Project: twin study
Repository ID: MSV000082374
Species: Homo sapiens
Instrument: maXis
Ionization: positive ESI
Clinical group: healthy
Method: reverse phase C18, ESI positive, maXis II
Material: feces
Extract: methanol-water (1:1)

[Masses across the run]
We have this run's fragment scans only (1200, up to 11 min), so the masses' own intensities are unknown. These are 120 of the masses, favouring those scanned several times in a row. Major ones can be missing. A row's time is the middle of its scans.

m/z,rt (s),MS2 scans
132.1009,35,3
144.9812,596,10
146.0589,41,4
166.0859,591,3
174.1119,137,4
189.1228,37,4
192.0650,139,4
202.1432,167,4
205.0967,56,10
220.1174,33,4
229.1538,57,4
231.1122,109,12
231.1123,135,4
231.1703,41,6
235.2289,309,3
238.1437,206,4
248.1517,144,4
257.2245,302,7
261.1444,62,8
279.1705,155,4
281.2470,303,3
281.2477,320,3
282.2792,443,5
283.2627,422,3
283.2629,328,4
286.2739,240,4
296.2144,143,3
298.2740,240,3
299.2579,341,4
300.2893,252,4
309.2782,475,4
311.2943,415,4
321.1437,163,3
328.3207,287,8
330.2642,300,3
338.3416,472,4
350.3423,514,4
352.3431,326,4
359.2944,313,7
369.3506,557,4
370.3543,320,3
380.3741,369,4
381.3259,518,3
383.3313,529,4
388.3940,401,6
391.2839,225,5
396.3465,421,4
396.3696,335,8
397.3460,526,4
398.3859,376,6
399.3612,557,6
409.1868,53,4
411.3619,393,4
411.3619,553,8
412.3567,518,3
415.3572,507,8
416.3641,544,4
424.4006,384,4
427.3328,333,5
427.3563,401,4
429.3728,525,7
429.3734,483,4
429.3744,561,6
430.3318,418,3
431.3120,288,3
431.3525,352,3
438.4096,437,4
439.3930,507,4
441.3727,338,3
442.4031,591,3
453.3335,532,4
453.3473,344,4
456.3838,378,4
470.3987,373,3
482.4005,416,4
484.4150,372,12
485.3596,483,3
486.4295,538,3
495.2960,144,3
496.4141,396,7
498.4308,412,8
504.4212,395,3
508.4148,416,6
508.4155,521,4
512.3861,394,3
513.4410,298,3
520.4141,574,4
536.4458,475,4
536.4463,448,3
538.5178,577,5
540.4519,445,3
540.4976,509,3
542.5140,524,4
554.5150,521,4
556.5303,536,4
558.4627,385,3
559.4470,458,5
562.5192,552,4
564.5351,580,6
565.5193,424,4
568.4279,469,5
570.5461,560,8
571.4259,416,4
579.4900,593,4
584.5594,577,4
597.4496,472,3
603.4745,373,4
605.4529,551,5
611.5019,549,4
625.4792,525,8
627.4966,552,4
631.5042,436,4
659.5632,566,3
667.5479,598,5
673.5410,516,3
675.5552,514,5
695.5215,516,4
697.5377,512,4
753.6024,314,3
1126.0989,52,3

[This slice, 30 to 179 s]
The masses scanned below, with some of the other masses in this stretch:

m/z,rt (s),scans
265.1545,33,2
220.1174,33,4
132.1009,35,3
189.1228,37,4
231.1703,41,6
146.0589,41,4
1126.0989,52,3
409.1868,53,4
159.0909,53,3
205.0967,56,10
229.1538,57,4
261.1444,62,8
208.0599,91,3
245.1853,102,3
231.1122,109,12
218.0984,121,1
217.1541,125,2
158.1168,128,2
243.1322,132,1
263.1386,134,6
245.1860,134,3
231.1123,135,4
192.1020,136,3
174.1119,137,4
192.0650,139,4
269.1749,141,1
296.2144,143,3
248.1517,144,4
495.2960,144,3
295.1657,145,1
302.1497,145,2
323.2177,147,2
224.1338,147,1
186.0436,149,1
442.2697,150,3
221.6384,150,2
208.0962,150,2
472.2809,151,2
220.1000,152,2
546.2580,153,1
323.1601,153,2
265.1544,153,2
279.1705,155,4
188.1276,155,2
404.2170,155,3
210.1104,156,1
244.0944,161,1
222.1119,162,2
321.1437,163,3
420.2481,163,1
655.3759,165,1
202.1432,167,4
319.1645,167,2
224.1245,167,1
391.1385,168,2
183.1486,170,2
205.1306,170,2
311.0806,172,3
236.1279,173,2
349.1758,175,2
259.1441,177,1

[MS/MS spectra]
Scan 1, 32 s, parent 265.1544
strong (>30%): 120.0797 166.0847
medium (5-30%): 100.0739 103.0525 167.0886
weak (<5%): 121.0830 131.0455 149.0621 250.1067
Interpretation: Likely formula C14H20N2O3 ([M+H]+, ion C14H21N2O3+). This scan alone may not settle the call.
Peak formulas, by exact mass:
120.0797 = C8H10N+
166.0847 = C9H12NO2+
Candidates for C14H20N2O3 [M+H]+, with the chance of each:
2-(5-aminopentanoylamino)-3-phenylpropanoic acid, NCCCCC(=O)NC(Cc1ccccc1)C(=O)O (0.14)
2-(butan-2-ylcarbamoylamino)-3-phenylpropanoic acid, CCC(C)NC(=O)NC(Cc1ccccc1)C(=O)O (0.04)
Valylphenylalanine, CC(C)C(N)C(=O)NC(Cc1ccccc1)C(=O)O (0.03)
something else (0.79)

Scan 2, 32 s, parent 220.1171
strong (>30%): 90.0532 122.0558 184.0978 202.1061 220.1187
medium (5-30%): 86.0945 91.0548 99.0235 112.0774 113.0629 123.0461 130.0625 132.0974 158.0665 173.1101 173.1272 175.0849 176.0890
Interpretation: Mass differences fit H2O to 202.1061.

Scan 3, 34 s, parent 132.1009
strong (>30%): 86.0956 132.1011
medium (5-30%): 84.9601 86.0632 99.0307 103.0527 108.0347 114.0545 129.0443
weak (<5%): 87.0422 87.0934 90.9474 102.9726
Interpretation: Likely formula C6H13NO2 ([M+H]+, ion C6H14NO2+). Likely class: Carboxylic acids and derivatives. This scan alone may not settle the call.
Peak formulas, by exact mass:
86.0956 = C5H12N+
132.1011 = precursor
Candidates for C6H13NO2 [M+H]+, with the chance of each:
2-(propylamino)propanoic acid, CCCNC(C)C(=O)O (0.08)
Leucine, CC(C)CC(N)C(=O)O (0.07)
something else (0.85)

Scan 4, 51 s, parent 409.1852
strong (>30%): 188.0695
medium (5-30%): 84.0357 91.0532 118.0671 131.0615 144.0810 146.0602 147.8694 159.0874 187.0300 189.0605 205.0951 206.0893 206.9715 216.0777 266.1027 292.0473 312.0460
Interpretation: Likely formula C22H24N4O4 ([M+H]+, ion C22H25N4O4+).
Peak formulas, by exact mass:
91.0532 = C7H7+
159.0874 = C5H11N4O2+
188.0695 = C11H10NO2+
189.0605 = C5H9N4O4+
205.0951 = C11H13N2O2+

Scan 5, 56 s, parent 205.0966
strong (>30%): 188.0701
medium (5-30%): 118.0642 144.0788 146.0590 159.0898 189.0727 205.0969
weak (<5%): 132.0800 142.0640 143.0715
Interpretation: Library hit: Tryptophan; C11H12N2O2; [M+H]+; NC(Cc1c[nH]c2ccccc12)C(=O)O. The spectrum does not separate it from O=C(O)CNCc1c[nH]c2ccccc12. (Organoheterocyclic compounds > Indoles and derivatives).
Peak formulas, by exact mass:
118.0642 = C8H8N+
132.0800 = C9H10N+
146.0590 = C9H8NO+
159.0898 = C10H11N2+
188.0701 = C11H10NO2+
205.0969 = precursor

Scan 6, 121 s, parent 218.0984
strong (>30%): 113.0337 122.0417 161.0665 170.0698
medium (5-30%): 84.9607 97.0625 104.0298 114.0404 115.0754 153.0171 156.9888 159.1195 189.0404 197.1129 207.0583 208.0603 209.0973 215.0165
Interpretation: Unassigned.

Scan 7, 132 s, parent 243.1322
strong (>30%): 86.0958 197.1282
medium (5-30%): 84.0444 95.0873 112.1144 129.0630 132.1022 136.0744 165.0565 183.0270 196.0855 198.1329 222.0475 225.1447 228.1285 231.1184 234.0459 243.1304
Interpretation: Likely formula C11H18N2O4 ([M+H]+, ion C11H19N2O4+). Likely class: Carboxylic acids and derivatives. This scan alone may not settle the call.
Peak formulas, by exact mass:
84.0444 = C4H6NO+
86.0958 = C5H12N+
136.0744 = C8H10NO+
197.1282 = C10H17N2O2+
243.1304 = precursor
Candidates for C11H18N2O4 [M+H]+, with the chance of each:
Pyroglutamylleucine, CC(C)CC(NC(=O)C1CCC(=O)N1)C(=O)O (0.17)
PyroglutamylIsoleucine, CCC(C)C(NC(=O)C1CCC(=O)N1)C(=O)O (0.09)
2-[(5-oxopyrrolidine-2-carbonyl)amino]hexanoic acid, CCCCC(NC(=O)C1CCC(=O)N1)C(=O)O (0.03)
something else (0.71)

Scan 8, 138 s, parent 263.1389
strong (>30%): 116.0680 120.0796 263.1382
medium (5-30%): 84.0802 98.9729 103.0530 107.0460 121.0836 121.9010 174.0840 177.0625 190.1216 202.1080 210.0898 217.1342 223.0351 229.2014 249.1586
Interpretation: Likely formula C14H18N2O3 ([M+H]+, ion C14H19N2O3+). Likely class: Carboxylic acids and derivatives.
Peak formulas, by exact mass:
84.0802 = C5H10N+
103.0530 = C8H7+
120.0796 = C8H10N+
190.1216 = C12H16NO+
202.1080 = C12H14N2O+•
210.0898 = C14H12NO+
263.1382 = precursor

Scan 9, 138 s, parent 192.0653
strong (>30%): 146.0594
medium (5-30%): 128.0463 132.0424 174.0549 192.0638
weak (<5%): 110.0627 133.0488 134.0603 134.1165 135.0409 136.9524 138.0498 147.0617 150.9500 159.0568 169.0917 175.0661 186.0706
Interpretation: [M+H]+ of C10H9NO3, probably (2-oxo-2,3-dihydro-1H-indol-3-yl)acetic acid, O=C(O)CC1C(O)=Nc2ccccc21. Likely class: Indoles and derivatives. This scan alone may not settle the call.
Peak formulas, by exact mass:
146.0594 = C9H8NO+
192.0638 = precursor
Candidates for C10H9NO3 [M+H]+, with the chance of each:
(2-oxo-2,3-dihydro-1H-indol-3-yl)acetic acid, O=C(O)CC1C(O)=Nc2ccccc21 (0.73)
4-hydroxy-1,2-dihydroquinoline-2-carboxylic acid, O=C(O)C1C=C(O)c2ccccc2N1 (0.03)
something else (0.24)

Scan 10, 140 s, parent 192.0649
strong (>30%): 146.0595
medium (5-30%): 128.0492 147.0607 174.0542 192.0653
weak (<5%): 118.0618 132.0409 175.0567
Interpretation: [M+H]+ of C10H9NO3, probably (2-oxo-2,3-dihydro-1H-indol-3-yl)acetic acid, O=C(O)CC1C(O)=Nc2ccccc21. Likely class: Indoles and derivatives.
Peak formulas, by exact mass:
128.0492 = C9H6N+
146.0595 = C9H8NO+
174.0542 = C10H8NO2+
192.0653 = precursor
Candidates for C10H9NO3 [M+H]+, with the chance of each:
(2-oxo-2,3-dihydro-1H-indol-3-yl)acetic acid, O=C(O)CC1C(O)=Nc2ccccc21 (0.78)
4-hydroxy-1,2-dihydroquinoline-2-carboxylic acid, O=C(O)C1C=C(O)c2ccccc2N1 (0.03)
something else (0.19)

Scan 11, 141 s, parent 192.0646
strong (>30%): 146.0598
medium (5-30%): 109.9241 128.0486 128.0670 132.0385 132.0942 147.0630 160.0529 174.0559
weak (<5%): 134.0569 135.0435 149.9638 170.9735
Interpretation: [M+H]+ of C10H9NO3, probably (2-oxo-2,3-dihydro-1H-indol-3-yl)acetic acid, O=C(O)CC1C(O)=Nc2ccccc21. Likely class: Indoles and derivatives. This scan alone may not settle the call.
Peak formulas, by exact mass:
128.0486 = C9H6N+
135.0435 = C8H7O2+
146.0598 = C9H8NO+
Candidates for C10H9NO3 [M+H]+, with the chance of each:
(2-oxo-2,3-dihydro-1H-indol-3-yl)acetic acid, O=C(O)CC1C(O)=Nc2ccccc21 (0.73)
4-hydroxy-1,2-dihydroquinoline-2-carboxylic acid, O=C(O)C1C=C(O)c2ccccc2N1 (0.03)
something else (0.24)

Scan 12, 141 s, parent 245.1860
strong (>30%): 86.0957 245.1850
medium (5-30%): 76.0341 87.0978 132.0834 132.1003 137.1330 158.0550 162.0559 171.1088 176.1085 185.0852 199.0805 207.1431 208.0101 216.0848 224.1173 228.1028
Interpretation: Likely formula C12H24N2O3 ([M+H]+, ion C12H25N2O3+). Likely class: Carboxylic acids and derivatives.
Peak formulas, by exact mass:
86.0957 = C5H12N+
132.1003 = C6H14NO2+
245.1850 = precursor
Candidates for C12H24N2O3 [M+H]+, with the chance of each:
Leucylleucine, CC(C)CC(N)C(=O)NC(CC(C)C)C(=O)O (0.23)
H-Leu-Ile-OH, CCC(C)C(NC(=O)C(N)CC(C)C)C(=O)O (0.07)
something else (0.70)

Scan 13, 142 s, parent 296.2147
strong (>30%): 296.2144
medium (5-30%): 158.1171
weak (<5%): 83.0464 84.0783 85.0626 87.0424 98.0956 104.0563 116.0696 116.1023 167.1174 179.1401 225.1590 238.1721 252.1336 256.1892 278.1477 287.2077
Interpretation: By mass alone: 98.0956 C6H12N+.

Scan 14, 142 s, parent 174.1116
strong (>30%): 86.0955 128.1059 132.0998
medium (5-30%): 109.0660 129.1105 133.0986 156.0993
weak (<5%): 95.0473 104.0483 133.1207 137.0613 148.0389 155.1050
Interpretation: Ion formula probably C8H16NO3+. This scan alone may not settle the call.
Peak formulas, by exact mass:
86.0955 = C5H12N+
128.1059 = C7H14NO+
Candidates for C8H15NO3 [M+H]+, with the chance of each:
N-acetyl-l-leucine, CC(=O)NC(CC(C)C)C(=O)O (0.33)
N-Acetyl-allo-isoleucine, CCC(C)C(NC(C)=O)C(=O)O (0.06)
something else (0.61)

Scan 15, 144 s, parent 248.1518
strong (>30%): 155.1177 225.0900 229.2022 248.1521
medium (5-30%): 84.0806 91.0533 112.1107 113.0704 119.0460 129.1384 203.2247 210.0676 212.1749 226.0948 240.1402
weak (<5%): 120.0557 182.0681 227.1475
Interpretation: By mass alone: 155.1177 C8H15N2O+, 129.1384 C7H17N2+, 113.0704 C5H9N2O+, 112.1107 C7H14N+, 84.0806 C5H10N+.

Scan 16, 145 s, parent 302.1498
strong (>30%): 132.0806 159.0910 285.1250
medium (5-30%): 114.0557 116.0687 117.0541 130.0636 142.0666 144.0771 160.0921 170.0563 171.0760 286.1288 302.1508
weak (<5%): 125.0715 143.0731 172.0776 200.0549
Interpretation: Tentatively trp-pro, NC(Cc1c[nH]c2ccccc12)C(=O)N1CCCC1C(=O)O or a related isomer (C16H19N3O3, [M+H]+). This scan alone may not settle the call.
Peak formulas, by exact mass:
117.0541 = C5H9O3+
130.0636 = C9H8N+
132.0806 = C9H10N+
159.0910 = C10H11N2+
171.0760 = C7H11N2O3+
302.1508 = precursor
Candidates for C16H19N3O3 [M+H]+, with the chance of each:
trp-pro, NC(Cc1c[nH]c2ccccc12)C(=O)N1CCCC1C(=O)O (0.46)
NC(Cc1cc2ccccc2[nH]1)C(=O)N1CCCC1C(=O)O (0.05)
something else (0.49)

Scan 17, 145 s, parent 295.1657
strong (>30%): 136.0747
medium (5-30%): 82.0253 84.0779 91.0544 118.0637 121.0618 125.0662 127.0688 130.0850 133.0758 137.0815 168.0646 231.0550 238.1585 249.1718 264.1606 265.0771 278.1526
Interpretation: Likely formula C15H22N2O4 ([M+H]+, ion C15H23N2O4+). Likely class: Carboxylic acids and derivatives.
Peak formulas, by exact mass:
91.0544 = C7H7+
118.0637 = C8H8N+
130.0850 = C6H12NO2+
133.0758 = C8H9N2+
136.0747 = C8H10NO+
168.0646 = C8H10NO3+

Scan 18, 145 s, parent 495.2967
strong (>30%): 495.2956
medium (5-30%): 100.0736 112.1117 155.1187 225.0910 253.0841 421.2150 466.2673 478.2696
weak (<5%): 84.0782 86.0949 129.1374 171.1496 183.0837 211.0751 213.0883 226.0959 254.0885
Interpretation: Likely formula C28H38N4O4 ([M+H]+, ion C28H39N4O4+).

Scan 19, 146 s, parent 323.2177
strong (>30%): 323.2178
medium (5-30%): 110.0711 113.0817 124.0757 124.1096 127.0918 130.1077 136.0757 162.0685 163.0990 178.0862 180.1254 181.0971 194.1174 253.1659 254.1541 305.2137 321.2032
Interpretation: Not annotated.

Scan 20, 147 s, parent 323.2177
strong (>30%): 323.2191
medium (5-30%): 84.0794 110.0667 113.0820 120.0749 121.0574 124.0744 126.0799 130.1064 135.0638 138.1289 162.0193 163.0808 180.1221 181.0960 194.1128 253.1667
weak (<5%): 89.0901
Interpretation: By mass alone: 84.0794 C5H10N+. Often a marker: 84.0794 (lysine or pipecolate immonium); isomers are possible.

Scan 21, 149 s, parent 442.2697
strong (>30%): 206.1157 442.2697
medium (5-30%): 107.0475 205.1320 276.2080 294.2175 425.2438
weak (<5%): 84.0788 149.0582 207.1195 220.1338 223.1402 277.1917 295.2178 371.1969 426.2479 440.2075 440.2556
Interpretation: Likely formula C25H35N3O4 ([M+H]+, ion C25H36N3O4+). Likely class: Phenols.
Peak formulas, by exact mass:
149.0582 = C9H9O2+
205.1320 = C12H17N2O+
206.1157 = C12H16NO2+
276.2080 = C18H28O2+•
294.2175 = C18H30O3+•
442.2697 = precursor
Candidates for C25H35N3O4 [M+H]+, with the chance of each:
NCCCCN(CCCNC(=O)CCc1ccc(O)cc1)C(=O)CCc1ccc(O)cc1 (in silico) (0.11)
O=C(CCc1ccc(O)cc1)NCCCCNCCCNC(=O)CCc1ccc(O)cc1 (in silico) (0.05)
something else (0.84)

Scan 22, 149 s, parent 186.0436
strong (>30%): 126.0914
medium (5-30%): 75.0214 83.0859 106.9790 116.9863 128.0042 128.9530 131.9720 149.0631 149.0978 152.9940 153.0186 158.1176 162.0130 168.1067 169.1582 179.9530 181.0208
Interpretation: Not annotated.

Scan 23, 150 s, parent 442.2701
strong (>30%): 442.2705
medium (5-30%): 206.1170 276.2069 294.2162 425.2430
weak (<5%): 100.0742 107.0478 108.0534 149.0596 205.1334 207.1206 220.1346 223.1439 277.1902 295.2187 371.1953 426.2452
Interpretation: Mass differences fit NH3 to 425.2430. Tentative formulas, best first: C25H36N3O4+ 0.74; C23H41NO5P+ 0.18. The first would be C25H35N3O4 as [M+H]+. Under C25H36N3O4+: fragments: 425.2430 C25H33N2O4+, 371.1953 C21H27N2O4+, 294.2162 C16H28N3O2+, 277.1902 C16H25N2O2+, 223.1439 C12H19N2O2+, 206.1170 C12H16NO2+, 205.1334 C12H17N2O+, 107.0478 C7H7O+.

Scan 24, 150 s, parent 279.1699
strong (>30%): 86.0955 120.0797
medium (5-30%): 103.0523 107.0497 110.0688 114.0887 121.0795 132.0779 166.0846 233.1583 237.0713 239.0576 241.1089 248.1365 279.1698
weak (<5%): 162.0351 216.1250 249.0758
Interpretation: Likely formula C15H22N2O3 ([M+H]+, ion C15H23N2O3+). This scan alone may not settle the call.
Peak formulas, by exact mass:
86.0955 = C5H12N+
120.0797 = C8H10N+
166.0846 = C9H12NO2+
279.1698 = precursor
Candidates for C15H22N2O3 [M+H]+, with the chance of each:
H-Leu-Phe-OH, CC(C)CC(N)C(=O)NC(Cc1ccccc1)C(=O)O (0.13)
H-Ile-Phe, CCC(C)C(N)C(=O)NC(Cc1ccccc1)C(=O)O (0.03)
something else (0.84)

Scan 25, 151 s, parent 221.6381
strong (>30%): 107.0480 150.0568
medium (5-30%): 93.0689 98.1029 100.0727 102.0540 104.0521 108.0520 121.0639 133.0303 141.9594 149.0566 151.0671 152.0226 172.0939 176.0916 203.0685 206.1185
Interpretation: No confident match or formula.

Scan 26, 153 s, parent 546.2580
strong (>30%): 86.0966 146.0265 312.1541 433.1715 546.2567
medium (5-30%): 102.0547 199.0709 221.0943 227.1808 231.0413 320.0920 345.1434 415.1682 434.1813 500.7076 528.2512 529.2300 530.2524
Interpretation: Ion formula probably C23H40N5O8S+.
Peak formulas, by exact mass:
86.0966 = C5H12N+
102.0547 = C4H8NO2+
146.0265 = C5H8NO2S+
199.0709 = C8H11N2O4+
227.1808 = C14H27S+
312.1541 = C14H22N3O5+
320.0920 = C13H20O7S+•
415.1682 = C22H27N2O4S+
433.1715 = C17H29N4O7S+
529.2300 = C23H37N4O8S+
546.2567 = precursor

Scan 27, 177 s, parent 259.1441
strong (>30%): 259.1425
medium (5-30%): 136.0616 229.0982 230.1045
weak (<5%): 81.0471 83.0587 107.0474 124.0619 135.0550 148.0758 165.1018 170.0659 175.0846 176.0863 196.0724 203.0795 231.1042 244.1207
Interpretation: Mass differences fit C4H8 to 203.0795.

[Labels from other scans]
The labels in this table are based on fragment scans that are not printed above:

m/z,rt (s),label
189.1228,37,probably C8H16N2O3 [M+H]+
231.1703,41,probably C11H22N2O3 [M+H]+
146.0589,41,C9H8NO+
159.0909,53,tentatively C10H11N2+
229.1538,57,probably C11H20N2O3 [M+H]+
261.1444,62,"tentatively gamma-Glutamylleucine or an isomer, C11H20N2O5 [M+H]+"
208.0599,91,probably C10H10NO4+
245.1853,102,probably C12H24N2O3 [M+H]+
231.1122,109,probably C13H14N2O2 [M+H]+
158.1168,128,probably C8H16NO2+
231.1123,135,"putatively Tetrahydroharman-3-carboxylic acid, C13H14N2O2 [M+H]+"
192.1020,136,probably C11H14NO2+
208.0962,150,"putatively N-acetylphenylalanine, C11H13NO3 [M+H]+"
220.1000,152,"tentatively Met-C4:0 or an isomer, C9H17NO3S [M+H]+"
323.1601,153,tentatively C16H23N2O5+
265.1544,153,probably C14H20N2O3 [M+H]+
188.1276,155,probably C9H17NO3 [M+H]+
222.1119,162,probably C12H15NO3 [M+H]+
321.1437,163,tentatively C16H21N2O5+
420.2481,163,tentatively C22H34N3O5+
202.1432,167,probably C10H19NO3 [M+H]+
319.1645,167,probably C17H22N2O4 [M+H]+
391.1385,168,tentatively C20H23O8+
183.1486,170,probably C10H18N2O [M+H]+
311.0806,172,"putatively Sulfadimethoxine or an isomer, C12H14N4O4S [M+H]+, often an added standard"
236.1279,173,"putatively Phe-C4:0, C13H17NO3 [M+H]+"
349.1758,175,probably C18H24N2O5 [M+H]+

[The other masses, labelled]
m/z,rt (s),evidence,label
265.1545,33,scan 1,probably C14H20N2O3 [M+H]+
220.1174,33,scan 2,unlabelled
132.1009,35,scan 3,probably C6H13NO2 [M+H]+
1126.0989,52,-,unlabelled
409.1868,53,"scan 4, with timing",probably [2M+H]+ of the molecule that gives 205.0967 (putatively Tryptophan or an isomer)
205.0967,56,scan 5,"putatively Tryptophan or an isomer, C11H12N2O2 [M+H]+"
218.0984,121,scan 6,unlabelled
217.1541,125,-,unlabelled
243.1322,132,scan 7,probably C11H18N2O4 [M+H]+
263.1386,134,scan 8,probably C14H18N2O3 [M+H]+
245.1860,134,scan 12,probably C12H24N2O3 [M+H]+
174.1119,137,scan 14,tentatively C8H16NO3+
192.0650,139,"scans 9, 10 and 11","likely (2-oxo-2,3-dihydro-1H-indol-3-yl)acetic acid, C10H9NO3 [M+H]+"
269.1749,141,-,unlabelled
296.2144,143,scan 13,unlabelled
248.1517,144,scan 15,unlabelled
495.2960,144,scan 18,probably C28H38N4O4 [M+H]+
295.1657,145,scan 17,probably C15H22N2O4 [M+H]+
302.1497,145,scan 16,"tentatively trp-pro or an isomer, C16H19N3O3 [M+H]+"
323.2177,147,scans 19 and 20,unlabelled
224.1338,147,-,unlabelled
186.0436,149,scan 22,unlabelled
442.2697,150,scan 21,probably C25H35N3O4 [M+H]+
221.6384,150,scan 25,unlabelled
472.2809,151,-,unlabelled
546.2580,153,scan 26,tentatively C23H40N5O8S+
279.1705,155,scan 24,probably C15H22N2O3 [M+H]+
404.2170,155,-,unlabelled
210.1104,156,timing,probably [M+Na]+ of the molecule that gives 188.1276 (C9H17NO3)
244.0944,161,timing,probably [M+Na]+ of the molecule that gives 222.1119 (C12H15NO3)
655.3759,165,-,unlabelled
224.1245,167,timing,probably [M+Na]+ of the molecule that gives 202.1432 (C10H19NO3)
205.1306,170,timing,probably [M+Na]+ of the molecule that gives 183.1486 (C10H18N2O)
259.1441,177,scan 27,unlabelled

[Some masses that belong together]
- At 56 s, 2 masses probably come from one molecule, putatively Tryptophan or an isomer (C11H12N2O2): 205.0967 [M+H]+ and 409.1868 [2M+H]+.
- At 155 s, 2 masses probably come from one molecule, C9H17NO3: 188.1276 [M+H]+ and 210.1104 [M+Na]+.
- At 162 s, 2 masses probably come from one molecule, C12H15NO3: 222.1119 [M+H]+ and 244.0944 [M+Na]+.
- At 167 s, 2 masses probably come from one molecule, C10H19NO3: 202.1432 [M+H]+ and 224.1245 [M+Na]+.
- At 170 s, 2 masses probably come from one molecule, C10H18N2O: 183.1486 [M+H]+ and 205.1306 [M+Na]+.